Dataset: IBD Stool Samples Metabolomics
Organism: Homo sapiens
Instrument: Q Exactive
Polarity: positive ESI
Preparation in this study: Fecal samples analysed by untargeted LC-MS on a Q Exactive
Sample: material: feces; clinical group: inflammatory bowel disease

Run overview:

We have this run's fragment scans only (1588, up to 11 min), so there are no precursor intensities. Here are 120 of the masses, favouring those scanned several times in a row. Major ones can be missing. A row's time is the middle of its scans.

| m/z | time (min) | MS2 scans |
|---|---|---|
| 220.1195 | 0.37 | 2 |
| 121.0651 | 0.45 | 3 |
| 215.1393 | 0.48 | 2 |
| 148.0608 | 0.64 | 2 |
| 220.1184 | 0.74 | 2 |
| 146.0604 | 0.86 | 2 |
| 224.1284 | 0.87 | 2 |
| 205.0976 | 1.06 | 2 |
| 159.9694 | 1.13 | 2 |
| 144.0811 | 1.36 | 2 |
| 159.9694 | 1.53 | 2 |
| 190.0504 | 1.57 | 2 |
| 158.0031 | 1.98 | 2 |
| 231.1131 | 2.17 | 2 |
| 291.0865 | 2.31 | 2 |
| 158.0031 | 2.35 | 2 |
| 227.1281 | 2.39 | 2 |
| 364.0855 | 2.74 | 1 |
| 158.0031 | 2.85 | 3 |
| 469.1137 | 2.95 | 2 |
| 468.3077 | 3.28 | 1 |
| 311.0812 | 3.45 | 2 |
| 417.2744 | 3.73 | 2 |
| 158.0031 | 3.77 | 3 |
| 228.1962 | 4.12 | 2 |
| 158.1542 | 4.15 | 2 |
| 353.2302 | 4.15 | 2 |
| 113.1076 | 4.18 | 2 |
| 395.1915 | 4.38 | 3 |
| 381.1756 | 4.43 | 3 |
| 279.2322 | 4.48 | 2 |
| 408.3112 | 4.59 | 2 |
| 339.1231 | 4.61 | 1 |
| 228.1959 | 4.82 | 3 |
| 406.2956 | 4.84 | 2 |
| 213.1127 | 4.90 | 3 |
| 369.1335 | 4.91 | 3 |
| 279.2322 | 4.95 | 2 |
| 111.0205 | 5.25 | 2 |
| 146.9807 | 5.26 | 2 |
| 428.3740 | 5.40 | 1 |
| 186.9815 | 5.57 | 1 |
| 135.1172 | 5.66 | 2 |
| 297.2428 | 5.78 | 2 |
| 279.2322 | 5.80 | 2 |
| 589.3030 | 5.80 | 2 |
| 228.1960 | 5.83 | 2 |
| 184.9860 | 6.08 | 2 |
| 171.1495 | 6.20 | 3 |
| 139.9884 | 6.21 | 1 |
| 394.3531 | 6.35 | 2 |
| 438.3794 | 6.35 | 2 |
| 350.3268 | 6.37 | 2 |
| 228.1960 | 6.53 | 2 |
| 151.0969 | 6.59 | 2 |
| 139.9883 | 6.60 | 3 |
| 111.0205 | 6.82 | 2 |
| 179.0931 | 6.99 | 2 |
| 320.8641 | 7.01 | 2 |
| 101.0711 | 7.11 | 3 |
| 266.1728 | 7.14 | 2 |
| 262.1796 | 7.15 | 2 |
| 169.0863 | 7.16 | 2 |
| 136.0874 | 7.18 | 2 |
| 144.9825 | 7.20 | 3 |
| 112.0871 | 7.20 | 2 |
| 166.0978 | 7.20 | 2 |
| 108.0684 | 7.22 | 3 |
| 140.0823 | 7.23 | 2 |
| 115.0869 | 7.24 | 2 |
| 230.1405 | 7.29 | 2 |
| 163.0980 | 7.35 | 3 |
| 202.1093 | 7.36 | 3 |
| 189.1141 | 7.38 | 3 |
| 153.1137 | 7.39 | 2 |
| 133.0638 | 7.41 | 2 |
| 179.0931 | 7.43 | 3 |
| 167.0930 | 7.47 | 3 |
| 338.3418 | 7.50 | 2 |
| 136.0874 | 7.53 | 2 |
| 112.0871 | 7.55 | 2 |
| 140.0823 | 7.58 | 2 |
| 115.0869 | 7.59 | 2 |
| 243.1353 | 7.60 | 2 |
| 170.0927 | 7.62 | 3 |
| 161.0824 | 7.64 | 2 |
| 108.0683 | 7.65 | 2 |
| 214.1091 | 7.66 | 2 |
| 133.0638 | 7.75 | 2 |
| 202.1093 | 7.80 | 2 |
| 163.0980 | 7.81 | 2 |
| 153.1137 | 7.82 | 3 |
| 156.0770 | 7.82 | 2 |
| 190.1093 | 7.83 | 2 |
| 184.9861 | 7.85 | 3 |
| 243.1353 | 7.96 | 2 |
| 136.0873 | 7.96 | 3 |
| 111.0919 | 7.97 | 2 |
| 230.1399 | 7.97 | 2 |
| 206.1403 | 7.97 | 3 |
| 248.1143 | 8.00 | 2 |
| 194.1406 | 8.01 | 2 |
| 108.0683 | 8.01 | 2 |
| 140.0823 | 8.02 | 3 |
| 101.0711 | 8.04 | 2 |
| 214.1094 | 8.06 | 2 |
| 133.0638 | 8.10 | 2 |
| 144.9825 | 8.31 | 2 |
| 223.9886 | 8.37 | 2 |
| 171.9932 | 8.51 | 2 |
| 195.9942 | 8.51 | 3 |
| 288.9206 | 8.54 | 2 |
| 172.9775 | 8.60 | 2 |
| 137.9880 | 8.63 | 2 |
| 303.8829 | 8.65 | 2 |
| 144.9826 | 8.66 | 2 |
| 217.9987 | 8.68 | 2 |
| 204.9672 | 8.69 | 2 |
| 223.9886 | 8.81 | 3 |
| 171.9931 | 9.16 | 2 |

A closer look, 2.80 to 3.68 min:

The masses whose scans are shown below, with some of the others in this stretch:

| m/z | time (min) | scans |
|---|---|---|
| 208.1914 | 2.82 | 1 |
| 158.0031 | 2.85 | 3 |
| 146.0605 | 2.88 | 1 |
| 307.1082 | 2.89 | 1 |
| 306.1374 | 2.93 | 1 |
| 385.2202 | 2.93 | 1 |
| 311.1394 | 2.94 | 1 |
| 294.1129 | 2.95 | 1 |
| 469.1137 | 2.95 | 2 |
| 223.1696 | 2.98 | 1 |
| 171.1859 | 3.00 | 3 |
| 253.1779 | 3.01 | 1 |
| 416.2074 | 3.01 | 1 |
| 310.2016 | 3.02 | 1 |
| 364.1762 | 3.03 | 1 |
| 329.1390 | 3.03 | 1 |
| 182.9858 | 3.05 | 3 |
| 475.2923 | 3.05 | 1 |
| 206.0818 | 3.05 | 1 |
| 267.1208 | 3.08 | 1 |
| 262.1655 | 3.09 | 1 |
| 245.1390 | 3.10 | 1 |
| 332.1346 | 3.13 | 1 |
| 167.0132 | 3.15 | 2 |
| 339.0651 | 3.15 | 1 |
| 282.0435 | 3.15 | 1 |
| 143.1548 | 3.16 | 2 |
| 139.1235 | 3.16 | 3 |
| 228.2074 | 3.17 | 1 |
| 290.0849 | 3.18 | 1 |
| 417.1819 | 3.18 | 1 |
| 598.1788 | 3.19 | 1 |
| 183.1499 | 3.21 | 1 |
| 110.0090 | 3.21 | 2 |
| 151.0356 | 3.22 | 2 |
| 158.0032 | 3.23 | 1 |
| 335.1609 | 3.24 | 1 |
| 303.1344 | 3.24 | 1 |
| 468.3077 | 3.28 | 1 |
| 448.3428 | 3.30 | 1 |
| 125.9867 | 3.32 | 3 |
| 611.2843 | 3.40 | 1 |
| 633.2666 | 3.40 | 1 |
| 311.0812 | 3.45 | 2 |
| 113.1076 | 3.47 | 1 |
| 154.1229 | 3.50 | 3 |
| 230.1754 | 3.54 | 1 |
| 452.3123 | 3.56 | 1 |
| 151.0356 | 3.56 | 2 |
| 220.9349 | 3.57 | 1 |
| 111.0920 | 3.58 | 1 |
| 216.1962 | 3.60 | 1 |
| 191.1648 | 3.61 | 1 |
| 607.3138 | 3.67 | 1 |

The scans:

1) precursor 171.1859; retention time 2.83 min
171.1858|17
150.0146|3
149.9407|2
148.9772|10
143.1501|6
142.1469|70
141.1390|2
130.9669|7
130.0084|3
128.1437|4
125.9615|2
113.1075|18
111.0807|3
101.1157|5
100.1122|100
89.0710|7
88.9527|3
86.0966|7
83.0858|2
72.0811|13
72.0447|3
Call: Ion C10H23N2+, likely [M+H]+ of C10H22N2; structure open.
Peak formulas, by exact mass: 72.0811 C4H10N+; 86.0966 C5H12N+; 100.1122 C6H14N+; 113.1075 C6H13N2+; 128.1437 C8H18N+; 171.1858 C10H23N2+ precursor
Possible structures for C10H22N2 [M+H]+ (probability): N,N,N',N'-tetraethylethene-1,2-diamine, CCN(C=CN(CC)CC)CC 17%; none of these 83%

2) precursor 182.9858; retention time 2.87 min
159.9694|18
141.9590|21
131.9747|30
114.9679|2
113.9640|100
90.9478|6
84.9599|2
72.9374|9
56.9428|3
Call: Reads as inorganic or metal-containing ion.

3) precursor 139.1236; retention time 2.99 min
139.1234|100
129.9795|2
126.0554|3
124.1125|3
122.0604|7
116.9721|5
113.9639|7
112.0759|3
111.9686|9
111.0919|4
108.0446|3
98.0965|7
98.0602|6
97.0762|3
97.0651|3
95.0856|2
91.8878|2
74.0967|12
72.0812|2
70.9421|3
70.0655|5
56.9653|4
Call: Ion formula probably C8H15N2+. A better scan would help confirm this.

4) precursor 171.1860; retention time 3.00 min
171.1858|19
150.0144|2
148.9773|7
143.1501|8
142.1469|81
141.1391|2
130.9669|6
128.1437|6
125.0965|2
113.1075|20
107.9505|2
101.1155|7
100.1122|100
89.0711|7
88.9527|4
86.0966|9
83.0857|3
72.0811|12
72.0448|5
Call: Ion C10H23N2+, likely [M+H]+ of C10H22N2; structure open.
Peak formulas, by exact mass: 72.0811 C4H10N+; 86.0966 C5H12N+; 100.1122 C6H14N+; 113.1075 C6H13N2+; 128.1437 C8H18N+; 171.1858 C10H23N2+ precursor
Possible structures for C10H22N2 [M+H]+ (probability): N,N,N',N'-tetraethylethene-1,2-diamine, CCN(C=CN(CC)CC)CC 17%; none of these 83%

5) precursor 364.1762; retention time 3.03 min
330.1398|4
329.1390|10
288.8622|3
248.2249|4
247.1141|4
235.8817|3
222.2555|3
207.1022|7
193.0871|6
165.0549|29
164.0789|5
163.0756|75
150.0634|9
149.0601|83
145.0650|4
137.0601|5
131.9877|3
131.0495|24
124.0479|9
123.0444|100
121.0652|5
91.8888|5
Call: Ion C19H26NO6+, likely [M+NH4]+ of C19H22O6; structure open.
Peak formulas, by exact mass: 121.0652 C8H9O+; 123.0444 C7H7O2+; 131.0495 C9H7O+; 137.0601 C8H9O2+; 145.0650 C10H9O+; 149.0601 C9H9O2+; 163.0756 C10H11O2+; 165.0549 C9H9O3+; 193.0871 C11H13O3+; 207.1022 C12H15O3+; 329.1390 C19H21O5+
Possible structures for C19H22O6 [M+NH4]+ (probability): Hirsutanonol, O=C(CCc1ccc(O)c(O)c1)CC(O)CCc1ccc(O)c(O)c1 42%; 1,7-bis(3,4-dihydroxyphenyl)-6-hydroxyheptan-3-one, O=C(CCc1ccc(O)c(O)c1)CCC(O)Cc1ccc(O)c(O)c1 28%; none of these 30%

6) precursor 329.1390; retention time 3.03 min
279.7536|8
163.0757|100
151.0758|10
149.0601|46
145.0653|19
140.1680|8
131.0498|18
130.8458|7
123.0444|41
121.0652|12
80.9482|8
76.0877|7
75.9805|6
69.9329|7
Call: Comes out with scan 5, and the two masses fit one molecule, C19H22O6, as [M+NH4]+ there and [M+H-H2O]+ here. The ion is then C19H21O5+.
Peak formulas, by exact mass: 121.0652 C8H9O+; 123.0444 C7H7O2+; 131.0498 C9H7O+; 145.0653 C10H9O+; 149.0601 C9H9O2+; 151.0758 C9H11O2+; 163.0757 C10H11O2+
Possible structures (probability): 1,7-bis(3,4-dihydroxyphenyl)-6-hydroxyheptan-3-one, O=C(CCc1ccc(O)c(O)c1)CCC(O)Cc1ccc(O)c(O)c1 as [M+H-H2O]+ 29%; Hirsutanonol, O=C(CCc1ccc(O)c(O)c1)CC(O)CCc1ccc(O)c(O)c1 as [M+H-H2O]+ 10%; hirsutanone, O=C(C=CCCc1ccc(O)c(O)c1)CCc1ccc(O)c(O)c1 as [M+H]+ 5%; none of these 56%

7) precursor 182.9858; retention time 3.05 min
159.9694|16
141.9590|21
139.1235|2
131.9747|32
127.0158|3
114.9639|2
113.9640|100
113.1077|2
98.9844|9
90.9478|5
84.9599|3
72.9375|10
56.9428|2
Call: Reads as inorganic or metal-containing ion.

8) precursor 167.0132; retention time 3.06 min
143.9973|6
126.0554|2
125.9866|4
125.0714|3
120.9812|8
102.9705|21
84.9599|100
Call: Reads as inorganic or metal-containing ion.

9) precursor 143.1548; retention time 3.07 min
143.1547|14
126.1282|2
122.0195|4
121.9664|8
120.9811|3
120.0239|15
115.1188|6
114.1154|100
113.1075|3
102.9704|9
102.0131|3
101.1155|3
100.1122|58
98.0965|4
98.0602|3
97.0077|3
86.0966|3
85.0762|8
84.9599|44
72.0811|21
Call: Ion C8H19N2+, likely [M+H]+ of C8H18N2; structure open.
Peak formulas, by exact mass: 72.0811 C4H10N+; 85.0762 C4H9N2+; 98.0965 C6H12N+; 100.1122 C6H14N+; 143.1547 C8H19N2+ precursor

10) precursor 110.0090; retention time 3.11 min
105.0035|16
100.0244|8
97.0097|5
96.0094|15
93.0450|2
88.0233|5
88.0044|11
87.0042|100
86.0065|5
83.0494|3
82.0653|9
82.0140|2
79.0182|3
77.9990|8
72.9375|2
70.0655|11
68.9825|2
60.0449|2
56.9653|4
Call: Reads as magnesium adduct ion (MgC3H4NO2+).

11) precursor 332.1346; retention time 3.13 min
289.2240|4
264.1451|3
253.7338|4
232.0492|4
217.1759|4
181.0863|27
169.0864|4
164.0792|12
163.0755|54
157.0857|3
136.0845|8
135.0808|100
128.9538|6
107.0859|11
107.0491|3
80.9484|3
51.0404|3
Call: Ion formula C14H22NO8+; adduct and structure open.
Peak formulas, by exact mass: 107.0859 C8H11+; 135.0808 C9H11O+; 163.0755 C10H11O2+; 181.0863 C10H13O3+

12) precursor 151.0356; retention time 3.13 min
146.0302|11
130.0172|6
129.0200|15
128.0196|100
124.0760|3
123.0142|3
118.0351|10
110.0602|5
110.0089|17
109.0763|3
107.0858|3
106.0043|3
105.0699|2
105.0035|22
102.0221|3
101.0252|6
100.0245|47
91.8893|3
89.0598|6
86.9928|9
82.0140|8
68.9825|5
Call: Reads as magnesium adduct ion (MgC5H7N2O2+).

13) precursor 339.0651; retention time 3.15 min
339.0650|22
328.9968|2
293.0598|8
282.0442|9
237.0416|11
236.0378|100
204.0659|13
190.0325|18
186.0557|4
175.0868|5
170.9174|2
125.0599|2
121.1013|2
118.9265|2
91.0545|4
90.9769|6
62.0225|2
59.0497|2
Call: Ion C14H15N2O6S+, likely [M+H]+ of C14H14N2O6S; structure open.
Peak formulas, by exact mass: 91.0545 C7H7+; 175.0868 C10H11N2O+; 190.0325 C10H8NOS+; 204.0659 C11H10NO3+; 236.0378 C11H10NO3S+; 282.0442 C12H12NO5S+; 293.0598 C13H13N2O4S+; 339.0650 C14H15N2O6S+ precursor

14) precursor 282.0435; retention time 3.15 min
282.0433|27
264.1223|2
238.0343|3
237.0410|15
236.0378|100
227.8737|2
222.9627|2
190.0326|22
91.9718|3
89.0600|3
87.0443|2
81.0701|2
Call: Level 4: C12H11NO5S | [M+H]+.
Peak formulas, by exact mass: 190.0326 C10H8NOS+; 236.0378 C11H10NO3S+; 282.0433 C12H12NO5S+ precursor

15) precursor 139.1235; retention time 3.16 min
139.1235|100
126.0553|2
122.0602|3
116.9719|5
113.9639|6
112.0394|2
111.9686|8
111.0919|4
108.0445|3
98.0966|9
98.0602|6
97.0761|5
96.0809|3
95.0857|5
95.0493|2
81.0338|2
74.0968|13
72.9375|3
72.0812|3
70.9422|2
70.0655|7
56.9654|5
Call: Ion formula probably C8H15N2+. A better scan would help confirm this.

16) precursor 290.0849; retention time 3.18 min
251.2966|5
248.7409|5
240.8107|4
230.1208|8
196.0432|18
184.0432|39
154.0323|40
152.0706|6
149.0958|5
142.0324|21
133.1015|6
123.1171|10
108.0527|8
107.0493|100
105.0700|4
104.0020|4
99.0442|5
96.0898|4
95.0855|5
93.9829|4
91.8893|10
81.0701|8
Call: Ion C15H16NO3S+, likely [M+H]+ of C15H15NO3S; structure open.
Peak formulas, by exact mass: 81.0701 C6H9+; 95.0855 C7H11+; 99.0442 C5H7O2+; 107.0493 C7H7O+; 133.1015 C10H13+; 142.0324 C6H8NOS+; 149.0958 C10H13O+; 152.0706 C8H10NO2+; 154.0323 C7H8NOS+; 184.0432 C8H10NO2S+; 196.0432 C9H10NO2S+

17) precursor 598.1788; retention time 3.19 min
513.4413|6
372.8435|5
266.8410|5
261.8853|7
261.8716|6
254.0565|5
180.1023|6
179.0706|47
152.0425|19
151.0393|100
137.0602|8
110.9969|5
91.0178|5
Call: Ion formula probably C26H32NO15+.
Peak formulas, by exact mass: 137.0602 C8H9O2+; 151.0393 C8H7O3+; 179.0706 C10H11O3+; 180.1023 C10H14NO2+

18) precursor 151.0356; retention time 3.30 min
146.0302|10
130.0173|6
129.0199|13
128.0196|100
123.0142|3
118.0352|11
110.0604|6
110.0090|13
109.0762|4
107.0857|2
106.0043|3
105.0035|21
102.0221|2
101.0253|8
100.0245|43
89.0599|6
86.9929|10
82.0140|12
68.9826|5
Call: Reads as magnesium adduct ion (MgC5H7N2O2+).

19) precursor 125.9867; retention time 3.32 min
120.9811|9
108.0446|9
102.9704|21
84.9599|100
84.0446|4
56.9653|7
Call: Reads as calcium adduct ion (CaC3H4NO2+).

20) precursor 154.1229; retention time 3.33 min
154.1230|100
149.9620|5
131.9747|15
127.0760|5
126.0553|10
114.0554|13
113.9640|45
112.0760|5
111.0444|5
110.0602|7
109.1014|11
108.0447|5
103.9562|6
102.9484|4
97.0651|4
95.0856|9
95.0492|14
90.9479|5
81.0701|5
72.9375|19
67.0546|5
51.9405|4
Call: Ion formula probably C9H16NO+. A better scan would help confirm this.

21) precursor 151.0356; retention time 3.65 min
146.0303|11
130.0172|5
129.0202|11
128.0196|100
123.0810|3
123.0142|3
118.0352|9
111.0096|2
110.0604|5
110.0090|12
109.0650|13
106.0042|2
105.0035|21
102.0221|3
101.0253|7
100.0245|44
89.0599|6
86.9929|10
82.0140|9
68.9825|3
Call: Reads as magnesium adduct ion (MgC5H7N2O2+).

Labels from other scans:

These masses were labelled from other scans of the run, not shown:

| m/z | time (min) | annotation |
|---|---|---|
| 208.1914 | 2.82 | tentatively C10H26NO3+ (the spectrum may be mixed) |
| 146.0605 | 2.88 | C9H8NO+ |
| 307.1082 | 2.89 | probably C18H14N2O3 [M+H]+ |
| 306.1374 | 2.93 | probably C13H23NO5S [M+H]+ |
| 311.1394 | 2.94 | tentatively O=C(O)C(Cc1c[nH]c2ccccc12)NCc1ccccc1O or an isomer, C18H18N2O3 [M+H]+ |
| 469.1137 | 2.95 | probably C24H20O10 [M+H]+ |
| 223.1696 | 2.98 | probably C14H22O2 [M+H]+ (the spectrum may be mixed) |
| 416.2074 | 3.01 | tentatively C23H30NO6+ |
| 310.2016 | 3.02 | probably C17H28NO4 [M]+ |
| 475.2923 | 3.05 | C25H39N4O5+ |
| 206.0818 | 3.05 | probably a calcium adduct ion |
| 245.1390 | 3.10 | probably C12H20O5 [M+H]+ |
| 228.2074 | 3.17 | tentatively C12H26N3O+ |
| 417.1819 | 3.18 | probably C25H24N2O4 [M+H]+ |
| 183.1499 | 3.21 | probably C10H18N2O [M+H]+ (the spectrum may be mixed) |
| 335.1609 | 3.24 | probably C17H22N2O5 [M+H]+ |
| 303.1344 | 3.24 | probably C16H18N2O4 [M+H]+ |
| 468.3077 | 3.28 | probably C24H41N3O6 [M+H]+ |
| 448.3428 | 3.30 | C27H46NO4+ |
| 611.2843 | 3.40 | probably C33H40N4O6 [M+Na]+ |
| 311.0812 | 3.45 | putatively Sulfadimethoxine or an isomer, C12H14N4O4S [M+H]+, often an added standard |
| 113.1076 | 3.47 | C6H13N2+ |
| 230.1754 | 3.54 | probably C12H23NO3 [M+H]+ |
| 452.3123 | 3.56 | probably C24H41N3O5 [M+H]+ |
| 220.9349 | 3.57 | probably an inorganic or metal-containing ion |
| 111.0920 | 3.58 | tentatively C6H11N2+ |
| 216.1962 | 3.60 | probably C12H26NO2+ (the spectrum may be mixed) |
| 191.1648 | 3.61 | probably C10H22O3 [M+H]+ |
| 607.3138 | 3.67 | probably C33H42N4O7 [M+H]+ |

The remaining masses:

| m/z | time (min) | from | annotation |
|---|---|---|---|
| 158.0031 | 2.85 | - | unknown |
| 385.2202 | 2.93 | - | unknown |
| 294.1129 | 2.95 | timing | probably [M+H-NH3]+ of the molecule that gives 311.1394 (tentatively O=C(O)C(Cc1c[nH]c2ccccc12)NCc1ccccc1O or an isomer) |
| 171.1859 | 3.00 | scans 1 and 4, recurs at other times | probably C10H22N2 [M+H]+ (perhaps background, or a peak's tail) |
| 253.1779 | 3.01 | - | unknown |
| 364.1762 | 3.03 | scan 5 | probably C19H22O6 [M+NH4]+ |
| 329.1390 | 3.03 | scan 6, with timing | probably [M+H-H2O]+ of the molecule that gives 364.1762 (C19H22O6) |
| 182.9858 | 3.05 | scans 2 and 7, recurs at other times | probably an inorganic or metal-containing ion (perhaps background, or a peak's tail) |
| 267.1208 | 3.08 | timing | probably [M+Na]+ of the molecule that gives 245.1390 (C12H20O5) |
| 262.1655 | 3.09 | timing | probably [M+NH4]+ of the molecule that gives 245.1390 (C12H20O5) |
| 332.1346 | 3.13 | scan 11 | C14H22NO8+ |
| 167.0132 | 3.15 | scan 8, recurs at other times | probably an inorganic or metal-containing ion (perhaps background, or a peak's tail) |
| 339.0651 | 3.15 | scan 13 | probably C14H14N2O6S [M+H]+ |
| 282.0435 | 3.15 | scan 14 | probably C12H11NO5S [M+H]+ |
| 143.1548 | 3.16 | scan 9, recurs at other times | probably C8H18N2 [M+H]+ (perhaps background, or a peak's tail) |
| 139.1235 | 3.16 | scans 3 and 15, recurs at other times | tentatively C8H15N2+ (perhaps background, or a peak's tail) |
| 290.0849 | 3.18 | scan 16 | probably C15H15NO3S [M+H]+ |
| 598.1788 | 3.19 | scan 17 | tentatively C26H32NO15+ |
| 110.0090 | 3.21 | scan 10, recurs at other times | probably a magnesium adduct ion (perhaps background, or a peak's tail) |
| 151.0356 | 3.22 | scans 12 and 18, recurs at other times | probably a magnesium adduct ion (perhaps background, or a peak's tail) |
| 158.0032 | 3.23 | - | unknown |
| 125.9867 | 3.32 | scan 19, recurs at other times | probably a calcium adduct ion (perhaps background, or a peak's tail) |
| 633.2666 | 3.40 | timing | probably [M+2Na-H]+ of the molecule that gives 611.2843 (C33H40N4O6) |
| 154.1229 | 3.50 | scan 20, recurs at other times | tentatively C9H16NO+ (perhaps background, or a peak's tail) |
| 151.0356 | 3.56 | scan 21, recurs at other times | probably a magnesium adduct ion (perhaps background, or a peak's tail) |

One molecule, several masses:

- At 2.94 min, 2 masses probably come from one molecule, tentatively O=C(O)C(Cc1c[nH]c2ccccc12)NCc1ccccc1O or an isomer (C18H18N2O3): 311.1394 [M+H]+ and 294.1129 [M+H-NH3]+.
- At 3.03 min, 2 masses probably come from one molecule, C19H22O6: 364.1762 [M+NH4]+ and 329.1390 [M+H-H2O]+.
- At 3.10 min, 3 masses probably come from one molecule, C12H20O5: 245.1390 [M+H]+, 267.1208 [M+Na]+ and 262.1655 [M+NH4]+.
- At 3.40 min, 2 masses probably come from one molecule, C33H40N4O6: 611.2843 [M+Na]+ and 633.2666 [M+2Na-H]+.